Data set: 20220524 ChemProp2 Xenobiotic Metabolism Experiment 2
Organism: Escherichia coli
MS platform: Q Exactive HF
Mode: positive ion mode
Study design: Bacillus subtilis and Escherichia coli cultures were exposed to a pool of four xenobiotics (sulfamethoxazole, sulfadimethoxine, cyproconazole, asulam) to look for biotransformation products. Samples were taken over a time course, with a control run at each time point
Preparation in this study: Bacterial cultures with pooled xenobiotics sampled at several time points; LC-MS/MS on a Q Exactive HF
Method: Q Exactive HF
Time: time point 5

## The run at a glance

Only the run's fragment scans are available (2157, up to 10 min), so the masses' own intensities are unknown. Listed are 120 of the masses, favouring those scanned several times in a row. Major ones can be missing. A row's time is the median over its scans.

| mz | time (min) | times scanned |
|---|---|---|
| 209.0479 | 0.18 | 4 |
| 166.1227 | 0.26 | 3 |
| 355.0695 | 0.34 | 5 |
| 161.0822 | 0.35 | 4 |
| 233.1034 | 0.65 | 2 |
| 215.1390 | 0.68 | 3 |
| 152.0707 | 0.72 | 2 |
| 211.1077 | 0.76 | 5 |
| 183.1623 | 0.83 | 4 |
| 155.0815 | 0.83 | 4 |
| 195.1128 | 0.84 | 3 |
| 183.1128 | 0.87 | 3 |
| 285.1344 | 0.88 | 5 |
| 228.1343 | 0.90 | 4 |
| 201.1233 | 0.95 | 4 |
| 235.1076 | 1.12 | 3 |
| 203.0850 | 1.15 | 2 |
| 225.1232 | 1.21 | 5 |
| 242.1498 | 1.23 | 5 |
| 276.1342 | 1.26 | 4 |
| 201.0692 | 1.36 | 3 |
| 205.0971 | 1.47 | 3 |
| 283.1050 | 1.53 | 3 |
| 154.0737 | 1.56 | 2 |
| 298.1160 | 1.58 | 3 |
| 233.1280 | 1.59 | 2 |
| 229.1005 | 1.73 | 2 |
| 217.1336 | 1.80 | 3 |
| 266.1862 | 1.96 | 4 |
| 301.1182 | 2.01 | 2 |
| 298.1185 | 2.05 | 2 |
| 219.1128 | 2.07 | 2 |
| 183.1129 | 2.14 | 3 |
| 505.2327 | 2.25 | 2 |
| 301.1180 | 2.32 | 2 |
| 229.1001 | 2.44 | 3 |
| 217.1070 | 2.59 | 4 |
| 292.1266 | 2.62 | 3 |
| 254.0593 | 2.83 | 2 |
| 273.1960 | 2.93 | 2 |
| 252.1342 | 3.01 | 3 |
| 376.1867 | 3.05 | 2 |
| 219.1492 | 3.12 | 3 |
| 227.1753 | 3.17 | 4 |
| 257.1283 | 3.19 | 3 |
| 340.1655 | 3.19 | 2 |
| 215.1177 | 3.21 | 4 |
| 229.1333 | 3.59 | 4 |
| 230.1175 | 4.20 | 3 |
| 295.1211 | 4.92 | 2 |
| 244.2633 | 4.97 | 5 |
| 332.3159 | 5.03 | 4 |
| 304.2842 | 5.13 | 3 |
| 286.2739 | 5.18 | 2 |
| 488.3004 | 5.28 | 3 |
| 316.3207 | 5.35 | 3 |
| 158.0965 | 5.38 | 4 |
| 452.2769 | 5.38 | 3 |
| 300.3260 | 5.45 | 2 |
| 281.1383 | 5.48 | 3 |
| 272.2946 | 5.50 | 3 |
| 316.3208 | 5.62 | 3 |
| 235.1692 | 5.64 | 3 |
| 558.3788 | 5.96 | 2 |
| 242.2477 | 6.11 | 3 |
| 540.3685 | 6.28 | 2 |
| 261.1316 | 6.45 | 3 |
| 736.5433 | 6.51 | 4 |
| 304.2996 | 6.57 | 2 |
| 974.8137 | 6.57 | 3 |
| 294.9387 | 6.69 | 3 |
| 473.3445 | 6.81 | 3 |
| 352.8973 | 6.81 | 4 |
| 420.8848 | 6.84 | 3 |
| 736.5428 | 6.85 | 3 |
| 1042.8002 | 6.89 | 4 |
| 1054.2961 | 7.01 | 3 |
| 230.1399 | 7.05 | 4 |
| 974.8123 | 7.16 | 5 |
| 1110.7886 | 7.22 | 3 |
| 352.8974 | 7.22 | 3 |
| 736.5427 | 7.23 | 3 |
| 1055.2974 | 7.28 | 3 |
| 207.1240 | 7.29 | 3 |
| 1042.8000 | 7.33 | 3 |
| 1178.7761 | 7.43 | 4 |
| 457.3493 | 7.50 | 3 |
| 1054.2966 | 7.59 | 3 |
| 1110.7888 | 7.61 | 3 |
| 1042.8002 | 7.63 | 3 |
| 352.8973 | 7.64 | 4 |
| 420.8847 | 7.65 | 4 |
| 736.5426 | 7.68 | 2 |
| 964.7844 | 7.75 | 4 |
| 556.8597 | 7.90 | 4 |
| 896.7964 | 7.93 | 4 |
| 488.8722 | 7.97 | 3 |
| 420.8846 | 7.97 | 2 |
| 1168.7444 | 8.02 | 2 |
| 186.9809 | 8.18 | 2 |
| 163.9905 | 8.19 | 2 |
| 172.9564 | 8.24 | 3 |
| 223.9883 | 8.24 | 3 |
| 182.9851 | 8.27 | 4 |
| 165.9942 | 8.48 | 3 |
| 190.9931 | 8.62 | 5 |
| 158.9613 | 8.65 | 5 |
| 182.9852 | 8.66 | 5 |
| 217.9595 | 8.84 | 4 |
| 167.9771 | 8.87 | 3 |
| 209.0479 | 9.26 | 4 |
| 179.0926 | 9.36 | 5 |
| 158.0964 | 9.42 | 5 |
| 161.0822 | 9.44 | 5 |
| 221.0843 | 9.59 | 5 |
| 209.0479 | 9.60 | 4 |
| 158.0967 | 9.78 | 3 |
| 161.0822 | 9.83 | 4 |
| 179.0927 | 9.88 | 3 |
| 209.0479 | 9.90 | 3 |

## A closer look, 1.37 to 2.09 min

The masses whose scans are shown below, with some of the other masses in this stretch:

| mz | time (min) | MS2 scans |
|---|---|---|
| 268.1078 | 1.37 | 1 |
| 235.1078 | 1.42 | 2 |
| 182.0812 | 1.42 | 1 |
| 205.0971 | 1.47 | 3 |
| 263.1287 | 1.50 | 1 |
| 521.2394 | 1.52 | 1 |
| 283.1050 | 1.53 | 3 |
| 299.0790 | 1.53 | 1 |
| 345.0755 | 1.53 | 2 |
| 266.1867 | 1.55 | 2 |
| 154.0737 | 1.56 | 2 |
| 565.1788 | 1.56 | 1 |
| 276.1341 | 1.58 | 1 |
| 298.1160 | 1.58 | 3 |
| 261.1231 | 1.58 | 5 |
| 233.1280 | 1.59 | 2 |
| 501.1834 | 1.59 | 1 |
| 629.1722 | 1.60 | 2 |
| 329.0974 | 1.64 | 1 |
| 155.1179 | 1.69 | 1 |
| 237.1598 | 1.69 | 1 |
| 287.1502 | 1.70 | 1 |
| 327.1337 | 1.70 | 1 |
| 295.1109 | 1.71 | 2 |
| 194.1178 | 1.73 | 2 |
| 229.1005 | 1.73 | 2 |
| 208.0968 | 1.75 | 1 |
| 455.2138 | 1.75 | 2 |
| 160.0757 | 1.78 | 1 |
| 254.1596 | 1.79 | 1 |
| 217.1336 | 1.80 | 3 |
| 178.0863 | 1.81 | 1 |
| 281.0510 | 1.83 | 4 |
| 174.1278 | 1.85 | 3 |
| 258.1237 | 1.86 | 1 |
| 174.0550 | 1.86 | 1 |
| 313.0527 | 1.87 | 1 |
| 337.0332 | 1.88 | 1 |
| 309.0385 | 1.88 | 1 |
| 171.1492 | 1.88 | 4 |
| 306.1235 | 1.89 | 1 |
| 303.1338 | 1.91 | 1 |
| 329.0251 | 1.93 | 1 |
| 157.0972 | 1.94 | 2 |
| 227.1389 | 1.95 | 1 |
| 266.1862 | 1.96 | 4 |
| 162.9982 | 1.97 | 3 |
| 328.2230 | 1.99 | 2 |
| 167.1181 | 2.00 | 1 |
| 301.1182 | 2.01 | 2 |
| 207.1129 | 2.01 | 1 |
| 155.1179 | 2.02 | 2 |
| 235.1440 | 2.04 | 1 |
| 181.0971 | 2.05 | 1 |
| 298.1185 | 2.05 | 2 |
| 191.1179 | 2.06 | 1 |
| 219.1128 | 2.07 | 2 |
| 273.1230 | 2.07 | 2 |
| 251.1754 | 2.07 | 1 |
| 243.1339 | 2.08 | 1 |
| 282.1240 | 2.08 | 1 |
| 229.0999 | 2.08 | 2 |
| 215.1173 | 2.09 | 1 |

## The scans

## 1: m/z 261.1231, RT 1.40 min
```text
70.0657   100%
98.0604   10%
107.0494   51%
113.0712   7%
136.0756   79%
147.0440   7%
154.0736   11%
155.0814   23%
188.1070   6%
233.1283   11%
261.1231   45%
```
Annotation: [M+H]+ of cyclo(tyrosyl-prolyl) (C14H16N2O3); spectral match. c1(O)ccc(CC2N=C(O)C3CCCN3C2=O)cc1.
Fragment ions:
- 261.1231 precursor
- 233.1283 C13H17N2O2+ (CO lost)
- 188.1070 C12H14NO+ (C2H3NO2 lost)
- 155.0814 C7H11N2O2+ (*C1N=C(O)C2CCCN2C1=O)
- 154.0736 C7H10N2O2+•
- 147.0440 C9H7O2+
- 136.0756 C8H10NO+ tyrosine immonium
- 113.0712 C5H9N2O+
- 107.0494 C7H7O+ hydroxybenzyl
- 98.0604 C5H8NO+
- 70.0657 C4H8N+ pyrrolinium (proline/pyrrolidine immonium)

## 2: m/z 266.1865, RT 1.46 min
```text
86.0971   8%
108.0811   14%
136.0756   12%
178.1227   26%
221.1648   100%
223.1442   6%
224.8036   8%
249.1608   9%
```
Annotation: Best ion formula, uncertain: C14H24N3O2+.
Fragment ions:
- 249.1608 C14H21N2O2+ (NH3 lost)
- 223.1442 C12H19N2O2+ (C2H5N lost)
- 221.1648 C13H21N2O+ (CH3NO lost)
- 178.1227 C11H16NO+ (C3H8N2O lost)
- 136.0756 C8H10NO+
- 108.0811 C7H10N+
- 86.0971 C5H12N+

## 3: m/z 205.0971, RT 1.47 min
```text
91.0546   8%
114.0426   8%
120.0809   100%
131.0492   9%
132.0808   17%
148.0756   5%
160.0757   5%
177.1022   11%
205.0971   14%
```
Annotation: Tentatively O=C1CNC(=O)C(Cc2ccccc2)N1 or a related isomer (C11H12N2O2, [M+H]+). Likely class: Carboxylic acids and derivatives.
Fragment ions:
- 205.0971 precursor
- 177.1022 C10H13N2O+ (CO lost)
- 160.0757 C10H10NO+ (CH3NO lost)
- 148.0756 C9H10NO+ (C2H3NO lost)
- 132.0808 C9H10N+ (C2H3NO2 lost)
- 131.0492 C9H7O+ (C2H6N2O lost)
- 120.0809 C8H10N+ (C3H3NO2 lost)
- 91.0546 C7H7+

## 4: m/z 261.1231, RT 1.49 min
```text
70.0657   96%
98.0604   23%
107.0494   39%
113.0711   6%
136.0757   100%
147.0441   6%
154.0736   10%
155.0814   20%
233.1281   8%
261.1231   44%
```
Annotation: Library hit: cyclo(tyrosyl-prolyl); C14H16N2O3; [M+H]+; O=C1C(Cc2ccc(O)cc2)N=C(O)C2CCCN12.
Fragment ions:
- 261.1231 precursor
- 233.1281 C13H17N2O2+ (CO lost)
- 155.0814 C7H11N2O2+ (*C1N=C(O)C2CCCN2C1=O)
- 147.0441 C9H7O2+
- 136.0757 C8H10NO+ tyrosine immonium
- 113.0711 C5H9N2O+
- 107.0494 C7H7O+ hydroxybenzyl
- 98.0604 C5H8NO+
- 70.0657 C4H8N+ pyrrolinium (proline/pyrrolidine immonium)

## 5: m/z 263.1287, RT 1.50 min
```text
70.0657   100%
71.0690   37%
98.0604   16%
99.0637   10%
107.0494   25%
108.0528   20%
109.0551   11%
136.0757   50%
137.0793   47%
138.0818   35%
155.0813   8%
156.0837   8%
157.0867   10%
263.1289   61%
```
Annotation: Fragments with one fitting formula: 155.0813 C7H11N2O2+, 107.0494 C7H7O+, 98.0604 C5H8NO+.

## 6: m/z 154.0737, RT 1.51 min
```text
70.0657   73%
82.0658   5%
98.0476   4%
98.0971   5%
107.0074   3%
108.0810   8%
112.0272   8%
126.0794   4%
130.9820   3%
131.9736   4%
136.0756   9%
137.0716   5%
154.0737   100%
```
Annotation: Losses from the precursor: C3H6 to 112.0272. Fragments with one fitting formula: 108.0810 C7H10N+.

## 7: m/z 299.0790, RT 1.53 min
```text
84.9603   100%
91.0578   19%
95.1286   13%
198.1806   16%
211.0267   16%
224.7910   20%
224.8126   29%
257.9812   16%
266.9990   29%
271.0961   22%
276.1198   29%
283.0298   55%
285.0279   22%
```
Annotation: The ion is C14H16KN2O3+. Another ion of the same compound would help confirm this.

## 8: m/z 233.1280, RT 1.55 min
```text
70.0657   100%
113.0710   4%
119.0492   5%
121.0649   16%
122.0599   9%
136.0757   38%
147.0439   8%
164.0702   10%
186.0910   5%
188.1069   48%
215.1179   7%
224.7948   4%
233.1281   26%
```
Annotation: The ion is C13H17N2O2+.
Fragment ions:
- 233.1281 precursor
- 215.1179 C13H15N2O+ (H2O lost)
- 188.1069 C12H14NO+ (CH3NO lost)
- 186.0910 C12H12NO+ (CH5NO lost)
- 164.0702 C9H10NO2+ (C4H7N lost)
- 147.0439 C9H7O2+ (C4H10N2 lost)
- 136.0757 C8H10NO+ (C5H7NO lost)
- 122.0599 C7H8NO+
- 121.0649 C8H9O+
- 119.0492 C8H7O+
- 113.0710 C5H9N2O+
- 70.0657 C4H8N+

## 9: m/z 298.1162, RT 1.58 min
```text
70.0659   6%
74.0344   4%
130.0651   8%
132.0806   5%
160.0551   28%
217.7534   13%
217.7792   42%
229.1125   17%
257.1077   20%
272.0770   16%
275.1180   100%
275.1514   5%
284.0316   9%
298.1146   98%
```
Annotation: The ion is C14H17N3NaO3+. Another ion of the same compound would help confirm this. Some main peaks are unassigned, so the spectrum may be mixed.

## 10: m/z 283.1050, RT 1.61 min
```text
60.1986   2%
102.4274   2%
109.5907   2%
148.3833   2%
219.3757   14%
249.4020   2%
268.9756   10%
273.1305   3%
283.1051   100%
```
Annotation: The ion is C14H16N2NaO3+. Another ion of the same compound would help confirm this.

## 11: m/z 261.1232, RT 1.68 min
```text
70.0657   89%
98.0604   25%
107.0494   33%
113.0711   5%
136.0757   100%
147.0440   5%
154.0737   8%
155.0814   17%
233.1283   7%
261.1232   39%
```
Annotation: C14H16N2O3, seen as [M+H]+. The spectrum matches cyclo(tyrosyl-prolyl), O=C1C(Cc2ccc(O)cc2)N=C(O)C2CCCN12 (MSI level 2).
Fragment ions:
- 261.1232 precursor
- 233.1283 C13H17N2O2+ (CO lost)
- 155.0814 C7H11N2O2+ (*C1N=C(O)C2CCCN2C1=O)
- 147.0440 C9H7O2+
- 136.0757 C8H10NO+ tyrosine immonium
- 113.0711 C5H9N2O+
- 107.0494 C7H7O+ hydroxybenzyl
- 98.0604 C5H8NO+
- 70.0657 C4H8N+ pyrrolinium (proline/pyrrolidine immonium)

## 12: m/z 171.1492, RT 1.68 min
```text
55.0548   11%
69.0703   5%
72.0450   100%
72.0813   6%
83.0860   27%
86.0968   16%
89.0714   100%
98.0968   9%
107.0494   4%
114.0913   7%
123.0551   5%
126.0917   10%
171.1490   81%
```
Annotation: Likely formula C9H18N2O ([M+H]+, ion C9H19N2O+).
Chance of each structure for C9H18N2O [M+H]+:
- 3-Cyclohexyl-1,1-dimethylurea, CN(C)C(=O)NC1CCCCC1: 38%
- not listed: 62%
Fragment ions:
- 171.1490 precursor
- 126.0917 C7H12NO+ (C2H7N lost)
- 114.0913 C6H12NO+ (C3H7N lost)
- 98.0968 C6H12N+ (C3H7NO lost)
- 89.0714 C3H9N2O+ (C6H10 lost)
- 86.0968 C5H12N+ (C4H7NO lost)
- 83.0860 C6H11+ (C3H8N2O lost)
- 72.0813 C4H10N+ (C5H9NO lost)
- 72.0450 C3H6NO+ (C6H13N lost)
- 69.0703 C5H9+
- 55.0548 C4H7+

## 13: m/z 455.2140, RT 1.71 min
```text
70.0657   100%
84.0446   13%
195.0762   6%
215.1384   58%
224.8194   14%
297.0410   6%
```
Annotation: Likely formula C20H30N4O8 ([M+H]+, ion C20H31N4O8+).
Chance of each structure for C20H30N4O8 [M+H]+:
- CC(C)C(NC(=O)C1CCCN1C(=O)C(CCC(=O)O)NC(=O)C1CCC(=O)N1)C(=O)O (in silico): 20%
- not listed: 80%
Fragment ions:
- 215.1384 C10H19N2O3+
- 195.0762 C9H11N2O3+
- 84.0446 C4H6NO+
- 70.0657 C4H8N+

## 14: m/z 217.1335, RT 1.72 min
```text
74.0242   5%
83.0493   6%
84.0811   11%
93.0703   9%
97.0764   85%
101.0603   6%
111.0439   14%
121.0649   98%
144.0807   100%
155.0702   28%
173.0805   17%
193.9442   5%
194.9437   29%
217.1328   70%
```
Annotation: The ion is C13H17N2O+.
Fragment ions:
- 217.1328 precursor
- 144.0807 C10H10N+ (C3H7NO lost)
- 121.0649 C8H9O+ (C5H8N2 lost)
- 97.0764 C5H9N2+
- 93.0703 C7H9+
- 84.0811 C5H10N+
- 83.0493 C5H7O+

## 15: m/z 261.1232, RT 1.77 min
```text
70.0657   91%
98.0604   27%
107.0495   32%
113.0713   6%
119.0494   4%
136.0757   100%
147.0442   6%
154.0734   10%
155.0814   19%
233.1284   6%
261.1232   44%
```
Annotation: Level 2: cyclo(tyrosyl-prolyl) | C14H16N2O3 | [M+H]+ | O=C1C(Cc2ccc(O)cc2)N=C(O)C2CCCN12.
Fragment ions:
- 261.1232 precursor
- 233.1284 C13H17N2O2+ (CO lost)
- 155.0814 C7H11N2O2+ (*C1N=C(O)C2CCCN2C1=O)
- 147.0442 C9H7O2+
- 136.0757 C8H10NO+ tyrosine immonium
- 119.0494 C8H7O+
- 113.0713 C5H9N2O+
- 107.0495 C7H7O+ hydroxybenzyl
- 98.0604 C5H8NO+
- 70.0657 C4H8N+ pyrrolinium (proline/pyrrolidine immonium)

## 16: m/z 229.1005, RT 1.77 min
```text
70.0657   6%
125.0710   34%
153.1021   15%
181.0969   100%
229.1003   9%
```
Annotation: The ion is C10H17N2O2S+.
Fragment ions:
- 229.1003 precursor
- 181.0969 C9H13N2O2+ (CH4S lost)
- 153.1021 C8H13N2O+ (C2H4OS lost)
- 125.0710 C6H9N2O+
- 70.0657 C4H8N+

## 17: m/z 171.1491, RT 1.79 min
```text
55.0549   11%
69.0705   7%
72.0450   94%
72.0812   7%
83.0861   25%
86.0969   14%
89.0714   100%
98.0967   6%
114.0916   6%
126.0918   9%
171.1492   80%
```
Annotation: Likely formula C9H18N2O ([M+H]+, ion C9H19N2O+).
Chance of each structure for C9H18N2O [M+H]+:
- 3-Cyclohexyl-1,1-dimethylurea, CN(C)C(=O)NC1CCCCC1: 38%
- not listed: 62%
Fragment ions:
- 171.1492 precursor
- 126.0918 C7H12NO+ (C2H7N lost)
- 114.0916 C6H12NO+ (C3H7N lost)
- 98.0967 C6H12N+ (C3H7NO lost)
- 89.0714 C3H9N2O+ (C6H10 lost)
- 86.0969 C5H12N+ (C4H7NO lost)
- 83.0861 C6H11+ (C3H8N2O lost)
- 72.0812 C4H10N+ (C5H9NO lost)
- 72.0450 C3H6NO+ (C6H13N lost)
- 69.0705 C5H9+
- 55.0549 C4H7+

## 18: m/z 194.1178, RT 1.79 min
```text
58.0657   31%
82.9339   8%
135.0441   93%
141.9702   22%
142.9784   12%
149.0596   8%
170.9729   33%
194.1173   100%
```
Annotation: The ion is C11H16NO2+. A better scan would help confirm this.
Fragment ions:
- 194.1173 precursor
- 149.0596 C9H9O2+ (C2H7N lost)
- 135.0441 C8H7O2+ (C3H9N lost)
- 58.0657 C3H8N+

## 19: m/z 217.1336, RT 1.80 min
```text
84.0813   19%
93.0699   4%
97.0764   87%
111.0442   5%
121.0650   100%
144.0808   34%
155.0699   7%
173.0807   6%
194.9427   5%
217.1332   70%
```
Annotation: The ion is C13H17N2O+.
Fragment ions:
- 217.1332 precursor
- 144.0808 C10H10N+ (C3H7NO lost)
- 121.0650 C8H9O+ (C5H8N2 lost)
- 97.0764 C5H9N2+
- 93.0699 C7H9+
- 84.0813 C5H10N+

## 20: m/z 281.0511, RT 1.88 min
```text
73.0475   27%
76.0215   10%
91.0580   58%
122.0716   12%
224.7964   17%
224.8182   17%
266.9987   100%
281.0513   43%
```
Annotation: Reads as siloxane background ion.

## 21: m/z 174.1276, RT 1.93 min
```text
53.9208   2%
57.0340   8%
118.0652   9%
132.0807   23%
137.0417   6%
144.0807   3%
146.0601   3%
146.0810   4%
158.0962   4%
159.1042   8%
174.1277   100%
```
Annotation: Likely 2,2,4-Trimethyl-1,2-dihydroquinoline, CC1=CC(C)(C)Nc2ccccc21 (C12H15N, [M+H]+).
Chance of each structure for C12H15N [M+H]+:
- 2,2,4-Trimethyl-1,2-dihydroquinoline, CC1=CC(C)(C)Nc2ccccc21: 75%
- not listed: 25%
Fragment ions:
- 174.1277 precursor
- 159.1042 C11H13N+•
- 158.0962 C11H12N+ (CH4 lost)
- 144.0807 C10H10N+ (C2H6 lost)
- 132.0807 C9H10N+ (C3H6 lost)
- 118.0652 C8H8N+ (C4H8 lost)

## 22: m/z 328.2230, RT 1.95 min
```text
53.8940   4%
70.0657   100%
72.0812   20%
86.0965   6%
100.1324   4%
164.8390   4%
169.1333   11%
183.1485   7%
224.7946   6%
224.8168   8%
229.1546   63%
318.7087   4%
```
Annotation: Tentatively Diprotin B, CC(C)CC(NC(=O)C1CCCN1C(=O)C(N)C(C)C)C(=O)O or a related isomer (C16H29N3O4, [M+H]+).
Chance of each structure for C16H29N3O4 [M+H]+:
- Diprotin B, CC(C)CC(NC(=O)C1CCCN1C(=O)C(N)C(C)C)C(=O)O: 30%
- CCC(C)C(NC(=O)C1CCCN1C(=O)C(N)C(C)C)C(=O)O: 11%
- not listed: 59%
Fragment ions:
- 229.1546 C11H21N2O3+ (C5H9NO lost)
- 183.1485 C10H19N2O+
- 169.1333 C9H17N2O+
- 86.0965 C5H12N+
- 72.0812 C4H10N+
- 70.0657 C4H8N+

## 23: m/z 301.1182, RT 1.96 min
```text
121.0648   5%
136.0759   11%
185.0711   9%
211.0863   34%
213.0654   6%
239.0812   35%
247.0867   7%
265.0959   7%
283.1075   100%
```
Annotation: [M+H]+ of C16H16N2O4; best candidate, uncertain: 3,4,5-trihydroxy-1-(9H-pyrido[3,4-b]indol-1-yl)pentan-1-one, O=C(CC(O)C(O)CO)c1nccc2c1[nH]c1ccccc12.
Chance of each structure for C16H16N2O4 [M+H]+:
- 3,4,5-trihydroxy-1-(9H-pyrido[3,4-b]indol-1-yl)pentan-1-one, O=C(CC(O)C(O)CO)c1nccc2c1[nH]c1ccccc12: 64%
- 3,4,5-trihydroxy-2-(9H-pyrido[3,4-b]indol-1-yl)pentanal, O=CC(c1nccc2c1[nH]c1ccccc12)C(O)C(O)CO: 3%
- not listed: 33%
Fragment ions:
- 283.1075 C16H15N2O3+ (H2O lost)
- 247.0867 C16H11N2O+ (3 H2O lost)
- 239.0812 C14H11N2O2+ (C2H6O2 lost)
- 213.0654 C12H9N2O2+ (C4H8O2 lost)
- 211.0863 C13H11N2O+ (C3H6O3 lost)
- 185.0711 C11H9N2O+
- 136.0759 C8H10NO+
- 121.0648 C8H9O+

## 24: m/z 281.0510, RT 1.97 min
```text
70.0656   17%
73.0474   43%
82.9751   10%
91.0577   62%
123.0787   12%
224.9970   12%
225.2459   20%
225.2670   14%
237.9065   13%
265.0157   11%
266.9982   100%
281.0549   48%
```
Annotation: Reads as siloxane background ion.

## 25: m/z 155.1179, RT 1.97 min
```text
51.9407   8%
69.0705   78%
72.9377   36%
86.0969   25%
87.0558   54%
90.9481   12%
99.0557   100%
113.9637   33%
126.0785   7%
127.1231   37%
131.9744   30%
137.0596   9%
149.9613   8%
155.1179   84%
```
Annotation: Likely formula C8H14N2O ([M+H]+, ion C8H15N2O+).
Fragment ions:
- 155.1179 precursor
- 127.1231 C7H15N2+ (CO lost)
- 99.0557 C4H7N2O+ (C4H8 lost)
- 87.0558 C3H7N2O+ (C5H8 lost)
- 86.0969 C5H12N+ (C3H3NO lost)
- 69.0705 C5H9+ (C3H6N2O lost)

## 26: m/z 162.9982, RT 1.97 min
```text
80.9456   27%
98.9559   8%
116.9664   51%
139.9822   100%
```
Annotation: Reads as inorganic or metal-containing ion.

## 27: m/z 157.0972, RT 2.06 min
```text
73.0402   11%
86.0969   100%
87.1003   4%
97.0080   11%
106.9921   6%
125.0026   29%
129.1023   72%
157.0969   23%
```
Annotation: Likely formula C7H12N2O2 ([M+H]+, ion C7H13N2O2+).
Chance of each structure:
- 5-isobutylhydantoin, CC(C)CC1NC(=O)NC1=O as [M+H]+: 14%
- 5-butan-2-ylimidazolidine-2,4-dione, CCC(C)C1NC(=O)NC1=O as [M+H]+: 5%
- CC(C)CC(NC(N)=O)C(=O)O as [M+H-H2O]+: 4%
- not listed: 77%
Fragment ions:
- 157.0969 precursor
- 129.1023 C6H13N2O+ (CO lost)
- 86.0969 C5H12N+ (C2HNO2 lost)
- 73.0402 C2H5N2O+ (C5H8O lost)

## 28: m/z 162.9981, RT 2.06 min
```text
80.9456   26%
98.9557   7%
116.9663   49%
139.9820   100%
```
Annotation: Reads as inorganic or metal-containing ion.

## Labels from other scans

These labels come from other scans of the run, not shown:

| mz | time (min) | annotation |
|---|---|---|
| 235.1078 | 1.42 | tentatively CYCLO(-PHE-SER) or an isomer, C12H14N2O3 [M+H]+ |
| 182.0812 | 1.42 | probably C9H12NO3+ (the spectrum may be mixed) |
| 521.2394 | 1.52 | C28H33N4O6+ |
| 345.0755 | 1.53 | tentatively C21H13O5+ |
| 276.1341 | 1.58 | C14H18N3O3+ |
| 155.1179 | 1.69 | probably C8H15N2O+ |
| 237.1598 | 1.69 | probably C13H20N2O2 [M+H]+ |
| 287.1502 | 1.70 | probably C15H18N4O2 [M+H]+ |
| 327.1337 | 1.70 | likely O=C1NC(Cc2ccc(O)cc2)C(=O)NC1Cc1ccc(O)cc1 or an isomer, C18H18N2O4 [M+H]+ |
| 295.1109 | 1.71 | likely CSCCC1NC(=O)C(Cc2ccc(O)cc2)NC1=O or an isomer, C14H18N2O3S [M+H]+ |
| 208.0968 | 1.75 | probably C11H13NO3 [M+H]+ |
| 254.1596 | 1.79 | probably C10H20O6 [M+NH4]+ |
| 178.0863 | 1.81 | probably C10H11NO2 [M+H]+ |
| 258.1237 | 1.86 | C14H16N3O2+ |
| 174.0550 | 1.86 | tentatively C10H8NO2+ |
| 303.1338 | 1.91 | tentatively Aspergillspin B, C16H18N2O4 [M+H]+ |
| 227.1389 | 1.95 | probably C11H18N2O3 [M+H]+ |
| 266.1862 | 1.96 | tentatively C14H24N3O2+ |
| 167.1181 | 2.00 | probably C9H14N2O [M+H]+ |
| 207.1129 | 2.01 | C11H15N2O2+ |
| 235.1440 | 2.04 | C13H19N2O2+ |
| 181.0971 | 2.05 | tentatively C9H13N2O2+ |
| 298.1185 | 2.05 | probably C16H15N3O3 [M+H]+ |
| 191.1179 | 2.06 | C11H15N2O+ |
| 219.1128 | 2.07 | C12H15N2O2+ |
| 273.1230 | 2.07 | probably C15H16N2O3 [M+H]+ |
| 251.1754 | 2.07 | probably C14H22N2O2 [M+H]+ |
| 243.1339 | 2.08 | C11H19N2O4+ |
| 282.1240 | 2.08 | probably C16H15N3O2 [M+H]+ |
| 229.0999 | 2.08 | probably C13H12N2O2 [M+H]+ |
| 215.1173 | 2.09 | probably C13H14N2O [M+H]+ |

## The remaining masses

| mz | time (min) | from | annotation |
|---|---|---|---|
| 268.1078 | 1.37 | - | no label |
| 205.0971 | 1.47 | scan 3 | tentatively O=C1CNC(=O)C(Cc2ccccc2)N1 or an isomer, C11H12N2O2 [M+H]+ |
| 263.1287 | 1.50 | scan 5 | no label |
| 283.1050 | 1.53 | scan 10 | probably C14H16N2NaO3+ |
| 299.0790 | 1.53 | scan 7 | probably C14H16KN2O3+ |
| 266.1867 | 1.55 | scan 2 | tentatively C14H24N3O2+ |
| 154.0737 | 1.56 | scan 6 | no label |
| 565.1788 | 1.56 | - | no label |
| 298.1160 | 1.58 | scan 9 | probably C14H17N3NaO3+ (the spectrum may be mixed) |
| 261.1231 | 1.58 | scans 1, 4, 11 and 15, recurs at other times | putatively cyclo(tyrosyl-prolyl), C14H16N2O3 [M+H]+ (perhaps background, or a peak's tail) |
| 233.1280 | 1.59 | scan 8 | C13H17N2O2+ |
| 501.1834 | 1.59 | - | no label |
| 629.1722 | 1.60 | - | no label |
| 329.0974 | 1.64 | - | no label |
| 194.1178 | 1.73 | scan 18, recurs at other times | probably C11H16NO2+ (perhaps background, or a peak's tail) |
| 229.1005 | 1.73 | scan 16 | C10H17N2O2S+ |
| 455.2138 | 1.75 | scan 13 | probably C20H30N4O8 [M+H]+ |
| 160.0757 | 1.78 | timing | probably [M+H-H2O]+ of the molecule that gives 178.0863 (C10H11NO2) |
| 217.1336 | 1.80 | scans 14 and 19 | C13H17N2O+ |
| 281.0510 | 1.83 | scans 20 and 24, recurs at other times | probably a siloxane background ion (perhaps background, or a peak's tail) |
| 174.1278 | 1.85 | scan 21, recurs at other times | likely 2,2,4-Trimethyl-1,2-dihydroquinoline, C12H15N [M+H]+, usually a lab contaminant (perhaps background, or a peak's tail) |
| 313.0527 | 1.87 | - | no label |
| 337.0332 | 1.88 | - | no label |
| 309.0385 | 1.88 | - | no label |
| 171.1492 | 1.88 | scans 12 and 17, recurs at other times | probably C9H18N2O [M+H]+ (perhaps background, or a peak's tail) |
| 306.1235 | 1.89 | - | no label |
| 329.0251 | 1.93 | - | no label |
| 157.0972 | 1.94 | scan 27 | probably C7H12N2O2 [M+H]+ |
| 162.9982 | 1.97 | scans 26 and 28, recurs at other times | probably an inorganic or metal-containing ion (perhaps background, or a peak's tail) |
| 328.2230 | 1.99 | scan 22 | tentatively Diprotin B or an isomer, C16H29N3O4 [M+H]+ |
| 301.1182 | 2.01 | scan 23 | tentatively 3,4,5-trihydroxy-1-(9H-pyrido[3,4-b]indol-1-yl)pentan-1-one, C16H16N2O4 [M+H]+ |
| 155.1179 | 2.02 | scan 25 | probably C8H14N2O [M+H]+ |

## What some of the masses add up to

- At 1.81 min, 2 masses probably come from one molecule, C10H11NO2: 178.0863 [M+H]+ and 160.0757 [M+H-H2O]+.